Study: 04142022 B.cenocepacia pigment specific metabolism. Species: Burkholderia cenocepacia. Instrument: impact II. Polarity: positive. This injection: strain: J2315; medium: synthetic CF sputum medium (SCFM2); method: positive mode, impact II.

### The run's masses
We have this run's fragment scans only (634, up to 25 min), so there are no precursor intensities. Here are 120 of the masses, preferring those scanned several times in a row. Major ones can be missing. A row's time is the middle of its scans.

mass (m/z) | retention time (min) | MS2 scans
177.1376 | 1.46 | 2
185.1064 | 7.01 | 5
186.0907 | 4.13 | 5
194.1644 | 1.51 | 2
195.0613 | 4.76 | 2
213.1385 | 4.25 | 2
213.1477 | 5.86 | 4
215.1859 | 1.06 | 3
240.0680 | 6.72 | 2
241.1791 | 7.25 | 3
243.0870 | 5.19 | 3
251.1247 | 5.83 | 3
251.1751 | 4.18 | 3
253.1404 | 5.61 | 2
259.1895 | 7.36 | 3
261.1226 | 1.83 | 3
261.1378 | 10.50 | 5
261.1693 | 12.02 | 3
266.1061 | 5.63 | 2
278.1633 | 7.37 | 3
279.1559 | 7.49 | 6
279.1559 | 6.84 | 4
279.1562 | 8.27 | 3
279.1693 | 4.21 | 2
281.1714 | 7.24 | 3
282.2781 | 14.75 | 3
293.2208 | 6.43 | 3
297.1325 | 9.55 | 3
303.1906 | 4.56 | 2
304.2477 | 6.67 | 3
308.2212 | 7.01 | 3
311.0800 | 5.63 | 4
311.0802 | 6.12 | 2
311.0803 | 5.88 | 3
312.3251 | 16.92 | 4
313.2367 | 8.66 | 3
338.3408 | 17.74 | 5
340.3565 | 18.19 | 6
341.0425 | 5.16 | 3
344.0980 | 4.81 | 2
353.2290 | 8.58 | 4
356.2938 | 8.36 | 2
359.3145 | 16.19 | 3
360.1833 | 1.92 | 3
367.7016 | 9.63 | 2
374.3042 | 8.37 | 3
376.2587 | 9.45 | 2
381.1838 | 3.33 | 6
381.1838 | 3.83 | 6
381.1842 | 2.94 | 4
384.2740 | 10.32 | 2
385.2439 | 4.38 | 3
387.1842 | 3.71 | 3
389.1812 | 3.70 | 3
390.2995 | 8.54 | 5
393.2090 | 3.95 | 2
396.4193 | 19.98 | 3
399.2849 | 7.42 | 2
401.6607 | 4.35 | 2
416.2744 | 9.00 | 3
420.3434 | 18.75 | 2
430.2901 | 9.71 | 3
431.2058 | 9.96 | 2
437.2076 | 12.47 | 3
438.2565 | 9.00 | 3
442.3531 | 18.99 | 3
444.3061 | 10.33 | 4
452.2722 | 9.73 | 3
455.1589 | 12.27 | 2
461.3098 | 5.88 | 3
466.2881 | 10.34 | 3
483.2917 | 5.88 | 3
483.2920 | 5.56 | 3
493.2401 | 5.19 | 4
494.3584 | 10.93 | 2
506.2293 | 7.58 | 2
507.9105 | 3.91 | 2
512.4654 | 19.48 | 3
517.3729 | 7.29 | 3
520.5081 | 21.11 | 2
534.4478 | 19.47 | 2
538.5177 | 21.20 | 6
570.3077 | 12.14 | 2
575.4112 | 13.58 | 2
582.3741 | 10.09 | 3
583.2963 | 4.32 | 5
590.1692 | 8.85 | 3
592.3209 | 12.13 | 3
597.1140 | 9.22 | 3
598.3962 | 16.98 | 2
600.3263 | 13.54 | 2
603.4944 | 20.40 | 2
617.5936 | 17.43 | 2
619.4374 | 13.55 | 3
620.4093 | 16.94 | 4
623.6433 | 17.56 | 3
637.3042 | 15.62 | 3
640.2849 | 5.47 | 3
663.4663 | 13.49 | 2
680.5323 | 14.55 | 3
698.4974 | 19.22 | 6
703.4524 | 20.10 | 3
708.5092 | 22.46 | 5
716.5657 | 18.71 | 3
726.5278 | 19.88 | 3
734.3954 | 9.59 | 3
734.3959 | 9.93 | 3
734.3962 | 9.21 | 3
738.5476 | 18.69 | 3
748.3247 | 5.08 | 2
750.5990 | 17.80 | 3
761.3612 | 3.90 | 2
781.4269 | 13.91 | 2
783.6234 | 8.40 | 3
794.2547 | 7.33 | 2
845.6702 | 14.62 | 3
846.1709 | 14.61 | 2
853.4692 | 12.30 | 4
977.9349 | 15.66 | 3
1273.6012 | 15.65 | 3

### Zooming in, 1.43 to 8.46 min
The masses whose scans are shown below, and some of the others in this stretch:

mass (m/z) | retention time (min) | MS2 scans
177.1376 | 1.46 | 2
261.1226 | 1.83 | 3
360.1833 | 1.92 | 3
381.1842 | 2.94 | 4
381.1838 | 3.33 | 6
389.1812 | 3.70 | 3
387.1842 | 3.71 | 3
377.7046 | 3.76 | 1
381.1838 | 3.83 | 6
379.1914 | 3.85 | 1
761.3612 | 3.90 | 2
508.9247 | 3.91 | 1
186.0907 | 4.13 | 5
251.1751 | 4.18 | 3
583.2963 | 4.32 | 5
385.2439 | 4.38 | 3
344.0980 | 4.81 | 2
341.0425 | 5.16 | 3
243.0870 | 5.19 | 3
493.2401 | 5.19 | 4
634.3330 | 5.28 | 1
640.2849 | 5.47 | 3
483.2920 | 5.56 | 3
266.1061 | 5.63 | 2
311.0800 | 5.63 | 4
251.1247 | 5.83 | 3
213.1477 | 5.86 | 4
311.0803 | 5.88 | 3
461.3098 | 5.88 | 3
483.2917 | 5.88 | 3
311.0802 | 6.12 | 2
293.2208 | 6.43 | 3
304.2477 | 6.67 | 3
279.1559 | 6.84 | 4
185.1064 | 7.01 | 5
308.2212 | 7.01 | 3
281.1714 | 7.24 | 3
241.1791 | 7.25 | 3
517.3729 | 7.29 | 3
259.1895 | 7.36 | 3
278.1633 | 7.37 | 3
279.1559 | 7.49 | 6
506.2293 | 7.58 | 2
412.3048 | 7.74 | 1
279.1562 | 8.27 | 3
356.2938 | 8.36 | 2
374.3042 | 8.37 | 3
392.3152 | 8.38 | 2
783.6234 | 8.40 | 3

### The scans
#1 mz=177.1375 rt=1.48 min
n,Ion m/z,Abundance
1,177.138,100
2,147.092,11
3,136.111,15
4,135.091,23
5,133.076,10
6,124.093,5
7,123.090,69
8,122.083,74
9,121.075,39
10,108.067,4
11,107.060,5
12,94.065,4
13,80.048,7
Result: Likely formula C11H16N2 ([M+H]+, ion C11H17N2+).
Assigned peaks:
- 94.065 C6H8N+ (C5H9N lost)
- 107.060 C6H7N2+ (C5H10 lost)
- 121.075 C7H9N2+ (C4H8 lost)
- 122.083 C7H10N2+•
- 123.090 C7H11N2+ (C4H6 lost)
- 135.091 C8H11N2+ (C3H6 lost)
- 136.111 C9H14N+ (C2H3N lost)
- 177.138 C11H17N2+ (precursor)

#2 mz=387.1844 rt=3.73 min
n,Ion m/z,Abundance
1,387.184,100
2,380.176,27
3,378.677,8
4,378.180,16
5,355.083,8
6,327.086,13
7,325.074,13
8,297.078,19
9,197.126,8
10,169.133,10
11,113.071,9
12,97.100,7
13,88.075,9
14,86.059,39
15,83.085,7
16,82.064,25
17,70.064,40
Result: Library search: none. Formula: undetermined. Small ions: 113.071 C5H9N2O+, 97.100 C7H13+, 88.075 C4H10NO+, 83.085 C6H11+, 82.064 C5H8N+.

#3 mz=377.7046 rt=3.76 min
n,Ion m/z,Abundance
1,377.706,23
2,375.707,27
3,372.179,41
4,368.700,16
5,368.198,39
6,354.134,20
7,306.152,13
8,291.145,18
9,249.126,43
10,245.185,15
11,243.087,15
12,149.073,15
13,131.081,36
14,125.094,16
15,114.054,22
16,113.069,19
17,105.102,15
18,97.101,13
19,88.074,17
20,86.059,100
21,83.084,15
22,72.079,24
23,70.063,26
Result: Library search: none. Formula: undetermined. Small ions: 131.081 C5H11N2O2+, 114.054 C5H8NO2+, 105.102 C4H13N2O+, 97.101 C7H13+, 88.074 C4H10NO+, 86.059 C4H8NO+, 83.084 C6H11+.

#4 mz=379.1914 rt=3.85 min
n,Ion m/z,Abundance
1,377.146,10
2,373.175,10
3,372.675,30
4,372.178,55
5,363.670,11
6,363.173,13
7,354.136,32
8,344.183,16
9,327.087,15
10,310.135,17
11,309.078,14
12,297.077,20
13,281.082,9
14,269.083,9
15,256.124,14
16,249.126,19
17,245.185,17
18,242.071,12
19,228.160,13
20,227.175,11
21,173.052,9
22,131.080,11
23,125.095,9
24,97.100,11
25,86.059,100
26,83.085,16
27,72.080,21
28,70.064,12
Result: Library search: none. Formula: undetermined. Small ions: 86.059 C4H8NO+, 83.085 C6H11+, 72.080 C4H10N+.

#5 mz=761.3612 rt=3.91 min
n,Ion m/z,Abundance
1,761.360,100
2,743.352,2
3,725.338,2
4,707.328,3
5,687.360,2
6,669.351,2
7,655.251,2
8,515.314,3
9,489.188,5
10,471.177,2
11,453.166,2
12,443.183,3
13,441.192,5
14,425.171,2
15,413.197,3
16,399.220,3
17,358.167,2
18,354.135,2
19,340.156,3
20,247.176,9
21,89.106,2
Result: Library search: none. Formula: undetermined. Losses from the precursor: 2 H2O to 725.338, 3 H2O to 707.328, C2H2O3 to 687.360.

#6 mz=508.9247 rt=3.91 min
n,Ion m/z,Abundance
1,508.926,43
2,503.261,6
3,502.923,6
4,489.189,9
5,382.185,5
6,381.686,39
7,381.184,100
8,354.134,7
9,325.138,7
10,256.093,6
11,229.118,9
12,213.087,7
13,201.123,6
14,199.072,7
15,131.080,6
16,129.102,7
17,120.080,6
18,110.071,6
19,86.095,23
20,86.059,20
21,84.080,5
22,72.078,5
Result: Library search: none. Formula: undetermined. Small ions: 131.080 C5H11N2O2+, 129.102 C6H13N2O+, 120.080 C8H10N+, 86.095 C5H12N+, 86.059 C4H8NO+. Commonly read as 86.095 (leucine or isoleucine immonium), though other structures fit.

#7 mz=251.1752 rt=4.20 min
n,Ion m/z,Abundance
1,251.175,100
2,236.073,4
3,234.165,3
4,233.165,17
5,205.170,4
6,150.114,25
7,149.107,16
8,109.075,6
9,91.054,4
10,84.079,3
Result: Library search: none. Formula: undetermined. Losses from the precursor: H2O to 233.165, CH2O2 to 205.170. Small ions: 149.107 C9H13N2+, 109.075 C6H9N2+, 91.054 C7H7+. Commonly read as 91.054 (benzyl or tropylium), though other structures fit.

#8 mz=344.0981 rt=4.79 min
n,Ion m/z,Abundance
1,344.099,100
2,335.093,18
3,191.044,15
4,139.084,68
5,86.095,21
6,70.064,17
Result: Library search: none. Formula: undetermined. Small ions: 86.095 C5H12N+. Commonly read as 86.095 (leucine or isoleucine immonium), though other structures fit.

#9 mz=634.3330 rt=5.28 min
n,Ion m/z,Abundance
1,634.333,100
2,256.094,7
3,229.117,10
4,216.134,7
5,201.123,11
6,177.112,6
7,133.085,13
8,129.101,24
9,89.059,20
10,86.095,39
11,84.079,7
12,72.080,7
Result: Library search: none. Formula: undetermined. Small ions: 133.085 C6H13O3+, 129.101 C6H13N2O+, 89.059 C4H9O2+, 86.095 C5H12N+, 72.080 C4H10N+. Commonly read as 133.085 (polyethylene glycol unit), 89.059 (polyethylene glycol unit), 86.095 (leucine or isoleucine immonium), though other structures fit.

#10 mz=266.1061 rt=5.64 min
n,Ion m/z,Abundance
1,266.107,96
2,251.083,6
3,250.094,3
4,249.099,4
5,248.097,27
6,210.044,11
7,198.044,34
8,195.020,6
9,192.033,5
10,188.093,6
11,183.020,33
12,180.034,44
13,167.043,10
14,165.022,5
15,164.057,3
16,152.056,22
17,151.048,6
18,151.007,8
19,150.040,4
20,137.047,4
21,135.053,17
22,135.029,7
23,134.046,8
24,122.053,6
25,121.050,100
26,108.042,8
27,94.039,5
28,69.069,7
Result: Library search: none. Formula: undetermined. Small ions: 121.050 C5H5N4+, 69.069 C5H9+.

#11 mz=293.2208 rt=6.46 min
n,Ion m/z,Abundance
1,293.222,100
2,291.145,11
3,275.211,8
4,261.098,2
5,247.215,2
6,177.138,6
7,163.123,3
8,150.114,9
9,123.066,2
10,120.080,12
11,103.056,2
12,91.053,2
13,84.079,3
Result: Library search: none. Formula: undetermined. Losses from the precursor: CH2O2 to 247.215. Small ions: 120.080 C8H10N+, 91.053 C7H7+. Commonly read as 120.080 (phenylalanine immonium), though other structures fit.

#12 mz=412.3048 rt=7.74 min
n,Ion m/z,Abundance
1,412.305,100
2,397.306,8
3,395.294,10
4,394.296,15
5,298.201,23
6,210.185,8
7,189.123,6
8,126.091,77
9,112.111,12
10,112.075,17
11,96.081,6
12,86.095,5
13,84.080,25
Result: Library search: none. Candidate ion formulas, none certain: C23H42NO5+ 0.96. If right, neutral C23H41NO5, [M+H]+. Under C23H42NO5+: peaks explained: 126.091 C7H12NO+, 112.111 C7H14N+, 112.075 C6H10NO+, 96.081 C6H10N+, 86.095 C5H12N+, 84.080 C5H10N+.

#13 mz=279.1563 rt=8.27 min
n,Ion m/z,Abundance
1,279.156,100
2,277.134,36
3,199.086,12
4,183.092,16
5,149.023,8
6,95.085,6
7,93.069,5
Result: Composition C14H24NaO4+; not identified further. A better scan would help confirm this.

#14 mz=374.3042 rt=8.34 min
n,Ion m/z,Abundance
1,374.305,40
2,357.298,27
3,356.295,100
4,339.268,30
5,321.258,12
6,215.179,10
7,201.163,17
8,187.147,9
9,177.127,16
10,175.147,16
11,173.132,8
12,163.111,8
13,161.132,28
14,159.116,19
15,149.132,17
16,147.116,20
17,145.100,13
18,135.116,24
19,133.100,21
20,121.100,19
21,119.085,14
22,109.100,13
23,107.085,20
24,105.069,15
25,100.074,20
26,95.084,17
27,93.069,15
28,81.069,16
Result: Ion formula probably C24H40NO2+.
Assigned peaks:
- 81.069 C6H9+
- 93.069 C7H9+
- 95.084 C7H11+
- 100.074 C5H10NO+
- 105.069 C8H9+
- 107.085 C8H11+
- 109.100 C8H13+
- 119.085 C9H11+
- 121.100 C9H13+
- 133.100 C10H13+
- 135.116 C10H15+
- 145.100 C11H13+
- 147.116 C11H15+
- 149.132 C11H17+
- 159.116 C12H15+
- 161.132 C12H17+
- 163.111 C11H15O+
- 173.132 C13H17+
- 175.147 C13H19+
- 177.127 C12H17O+
- 187.147 C14H19+
- 374.305 C24H40NO2+ (precursor)
Structure candidates, most likely first:
- 0.18 CC(CCC(N)=O)C1CCC2C3CC=C4CC(O)CCC4(C)C3CCC12C as [M+H]+
- 0.05 CC(CCC(N)=O)C1CCC2C3C(O)CC4CC(O)CCC4(C)C3CCC12C as [M+H-H2O]+
- 0.04 CC(CCC(N)=O)C1CCC2C3CC(O)C4CC(O)CCC4(C)C3CCC12C as [M+H-H2O]+ (in silico)
- 0.73 not listed

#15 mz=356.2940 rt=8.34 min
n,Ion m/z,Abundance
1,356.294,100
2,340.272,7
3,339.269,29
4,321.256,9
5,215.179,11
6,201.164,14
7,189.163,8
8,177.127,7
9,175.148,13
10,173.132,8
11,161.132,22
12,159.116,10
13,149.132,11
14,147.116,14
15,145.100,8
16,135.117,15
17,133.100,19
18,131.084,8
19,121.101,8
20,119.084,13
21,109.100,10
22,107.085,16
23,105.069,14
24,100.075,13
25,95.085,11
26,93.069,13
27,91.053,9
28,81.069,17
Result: Likely formula C24H41NO3 ([M+H-2H2O]+, ion C24H38NO+).
Assigned peaks:
- 81.069 C6H9+
- 91.053 C7H7+
- 93.069 C7H9+
- 95.085 C7H11+
- 100.075 C5H10NO+
- 105.069 C8H9+
- 107.085 C8H11+
- 109.100 C8H13+
- 119.084 C9H11+
- 121.101 C9H13+
- 131.084 C10H11+
- 133.100 C10H13+
- 135.117 C10H15+
- 145.100 C11H13+
- 147.116 C11H15+
- 149.132 C11H17+
- 159.116 C12H15+
- 161.132 C12H17+
- 173.132 C13H17+
- 175.148 C13H19+
- 177.127 C12H17O+
- 189.163 C14H21+
- 321.256 C24H33+ (H2O + NH3 lost)
- 356.294 C24H38NO+ (precursor)
Structure candidates, most likely first:
- 0.08 CC(CCC(N)=O)C1CCC2C3CC(O)C4CC(O)CCC4(C)C3CCC12C as [M+H-2H2O]+ (in silico)
- 0.04 CC(CCC(N)=O)C1CCC2C3C(O)CC4CC(O)CCC4(C)C3CCC12C as [M+H-2H2O]+
- 0.03 CC(CCC(N)=O)C1CCC2C3CC=C4CC(O)CCC4(C)C3CCC12C as [M+H-H2O]+
- 0.85 not listed

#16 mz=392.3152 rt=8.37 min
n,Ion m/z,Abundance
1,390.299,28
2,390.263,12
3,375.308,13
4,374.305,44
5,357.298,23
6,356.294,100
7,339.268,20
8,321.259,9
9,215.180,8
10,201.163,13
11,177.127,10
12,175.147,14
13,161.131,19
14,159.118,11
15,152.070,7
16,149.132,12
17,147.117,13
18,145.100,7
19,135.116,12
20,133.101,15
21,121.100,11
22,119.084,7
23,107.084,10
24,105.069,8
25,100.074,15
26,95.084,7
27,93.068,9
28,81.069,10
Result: Elutes with scan 15, and the two masses fit one molecule, C24H41NO3, as [M+H-2H2O]+ there and [M+H]+ here. That would make the ion C24H42NO3+.

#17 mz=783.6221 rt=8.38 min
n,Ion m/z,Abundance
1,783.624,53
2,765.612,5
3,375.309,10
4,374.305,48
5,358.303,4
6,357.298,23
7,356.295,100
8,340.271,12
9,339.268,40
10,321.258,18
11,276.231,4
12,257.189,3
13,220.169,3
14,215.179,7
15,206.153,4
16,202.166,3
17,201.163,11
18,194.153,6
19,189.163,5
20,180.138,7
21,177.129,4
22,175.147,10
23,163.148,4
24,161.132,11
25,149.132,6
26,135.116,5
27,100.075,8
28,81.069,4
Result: Appears at about the same time as scan 15, and together they fit one molecule, C24H41NO3, as [M+H-2H2O]+ there and [2M+H]+ here. Going by this scan only: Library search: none. Formula: undetermined. Small ions: 161.132 C12H17+, 100.075 C5H10NO+.

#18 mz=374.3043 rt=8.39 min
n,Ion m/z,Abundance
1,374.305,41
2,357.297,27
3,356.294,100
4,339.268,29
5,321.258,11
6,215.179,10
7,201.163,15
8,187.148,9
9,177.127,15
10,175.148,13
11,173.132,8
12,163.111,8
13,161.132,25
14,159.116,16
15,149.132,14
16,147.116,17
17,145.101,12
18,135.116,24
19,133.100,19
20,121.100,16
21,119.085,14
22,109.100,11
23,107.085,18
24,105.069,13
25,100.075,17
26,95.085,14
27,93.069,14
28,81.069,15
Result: Comes out with scan 15, and together they fit one molecule, C24H41NO3, as [M+H-2H2O]+ there and [M+H-H2O]+ here. The ion is then C24H40NO2+.
Assigned peaks:
- 81.069 C6H9+
- 93.069 C7H9+
- 95.085 C7H11+
- 100.075 C5H10NO+
- 105.069 C8H9+
- 107.085 C8H11+
- 109.100 C8H13+
- 119.085 C9H11+
- 121.100 C9H13+
- 133.100 C10H13+
- 135.116 C10H15+
- 145.101 C11H13+
- 147.116 C11H15+
- 149.132 C11H17+
- 159.116 C12H15+
- 161.132 C12H17+
- 163.111 C11H15O+
- 173.132 C13H17+
- 175.148 C13H19+
- 177.127 C12H17O+
- 374.305 C24H40NO2+ (precursor)
Structure candidates, most likely first:
- 0.37 CC(CCC(N)=O)C1CCC2C3CC=C4CC(O)CCC4(C)C3CCC12C as [M+H]+
- 0.05 CC(CCC(N)=O)C1CCC2C3CC(O)C4CC(O)CCC4(C)C3CCC12C as [M+H-H2O]+ (in silico)
- 0.58 not listed

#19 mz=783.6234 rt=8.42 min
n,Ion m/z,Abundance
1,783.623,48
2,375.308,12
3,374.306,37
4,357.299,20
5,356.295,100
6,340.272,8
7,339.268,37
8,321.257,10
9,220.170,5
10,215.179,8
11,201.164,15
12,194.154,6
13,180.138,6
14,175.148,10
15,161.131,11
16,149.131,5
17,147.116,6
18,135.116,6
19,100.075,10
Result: Elutes with scan 15, and the two masses fit one molecule, C24H41NO3, as [M+H-2H2O]+ there and [2M+H]+ here. So this ion is probably C48H83N2O6+.

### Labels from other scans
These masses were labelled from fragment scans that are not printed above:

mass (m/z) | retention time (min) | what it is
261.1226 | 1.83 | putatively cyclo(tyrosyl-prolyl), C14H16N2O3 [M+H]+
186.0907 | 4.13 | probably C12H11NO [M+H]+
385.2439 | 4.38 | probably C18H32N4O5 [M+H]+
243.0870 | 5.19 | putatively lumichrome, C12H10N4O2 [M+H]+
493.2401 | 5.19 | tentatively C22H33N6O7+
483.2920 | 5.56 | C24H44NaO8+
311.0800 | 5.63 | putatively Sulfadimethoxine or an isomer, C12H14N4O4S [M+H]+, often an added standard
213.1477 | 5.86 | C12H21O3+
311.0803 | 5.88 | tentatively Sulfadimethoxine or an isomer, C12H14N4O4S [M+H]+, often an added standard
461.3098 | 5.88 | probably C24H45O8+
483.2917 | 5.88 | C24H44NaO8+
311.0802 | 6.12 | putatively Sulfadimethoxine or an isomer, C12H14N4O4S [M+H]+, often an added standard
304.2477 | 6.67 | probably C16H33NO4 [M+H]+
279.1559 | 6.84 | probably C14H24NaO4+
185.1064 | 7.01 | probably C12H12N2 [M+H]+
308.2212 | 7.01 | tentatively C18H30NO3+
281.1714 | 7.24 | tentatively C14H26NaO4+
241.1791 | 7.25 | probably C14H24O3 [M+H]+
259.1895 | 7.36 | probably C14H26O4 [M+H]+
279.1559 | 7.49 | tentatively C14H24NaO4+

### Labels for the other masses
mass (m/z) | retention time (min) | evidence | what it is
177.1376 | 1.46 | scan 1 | probably C11H16N2 [M+H]+
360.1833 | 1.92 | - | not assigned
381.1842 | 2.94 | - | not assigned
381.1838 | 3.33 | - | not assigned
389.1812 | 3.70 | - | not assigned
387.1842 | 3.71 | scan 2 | not assigned
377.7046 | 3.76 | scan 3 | not assigned
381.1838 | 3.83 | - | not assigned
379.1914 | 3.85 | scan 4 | not assigned
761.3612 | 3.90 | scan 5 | not assigned
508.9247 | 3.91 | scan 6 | not assigned
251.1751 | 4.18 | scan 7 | not assigned
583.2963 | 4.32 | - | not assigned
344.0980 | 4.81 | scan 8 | not assigned
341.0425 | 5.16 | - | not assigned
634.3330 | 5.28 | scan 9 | not assigned
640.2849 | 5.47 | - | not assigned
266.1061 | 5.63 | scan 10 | not assigned
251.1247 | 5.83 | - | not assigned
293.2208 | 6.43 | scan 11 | not assigned
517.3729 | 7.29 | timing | probably [2M+H]+ of the molecule that gives 259.1895 (C14H26O4)
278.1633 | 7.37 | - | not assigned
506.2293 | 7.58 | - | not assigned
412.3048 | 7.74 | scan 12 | not assigned
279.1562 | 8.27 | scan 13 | probably C14H24NaO4+
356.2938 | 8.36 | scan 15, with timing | probably [M+H-2H2O]+ of the molecule that gives 392.3152 (C24H41NO3)
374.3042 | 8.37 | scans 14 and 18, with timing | probably [M+H-H2O]+ of the molecule that gives 392.3152 (C24H41NO3)
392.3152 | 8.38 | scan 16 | probably C24H41NO3 [M+H]+
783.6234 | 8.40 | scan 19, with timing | probably [2M+H]+ of the molecule that gives 392.3152 (C24H41NO3)

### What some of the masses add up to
- At 7.36 min, 2 masses probably come from one molecule, C14H26O4: 259.1895 [M+H]+ and 517.3729 [2M+H]+.
- At 8.38 min, 4 masses probably come from one molecule, C24H41NO3: 392.3152 [M+H]+, 374.3042 [M+H-H2O]+, 356.2938 [M+H-2H2O]+ and 783.6234 [2M+H]+.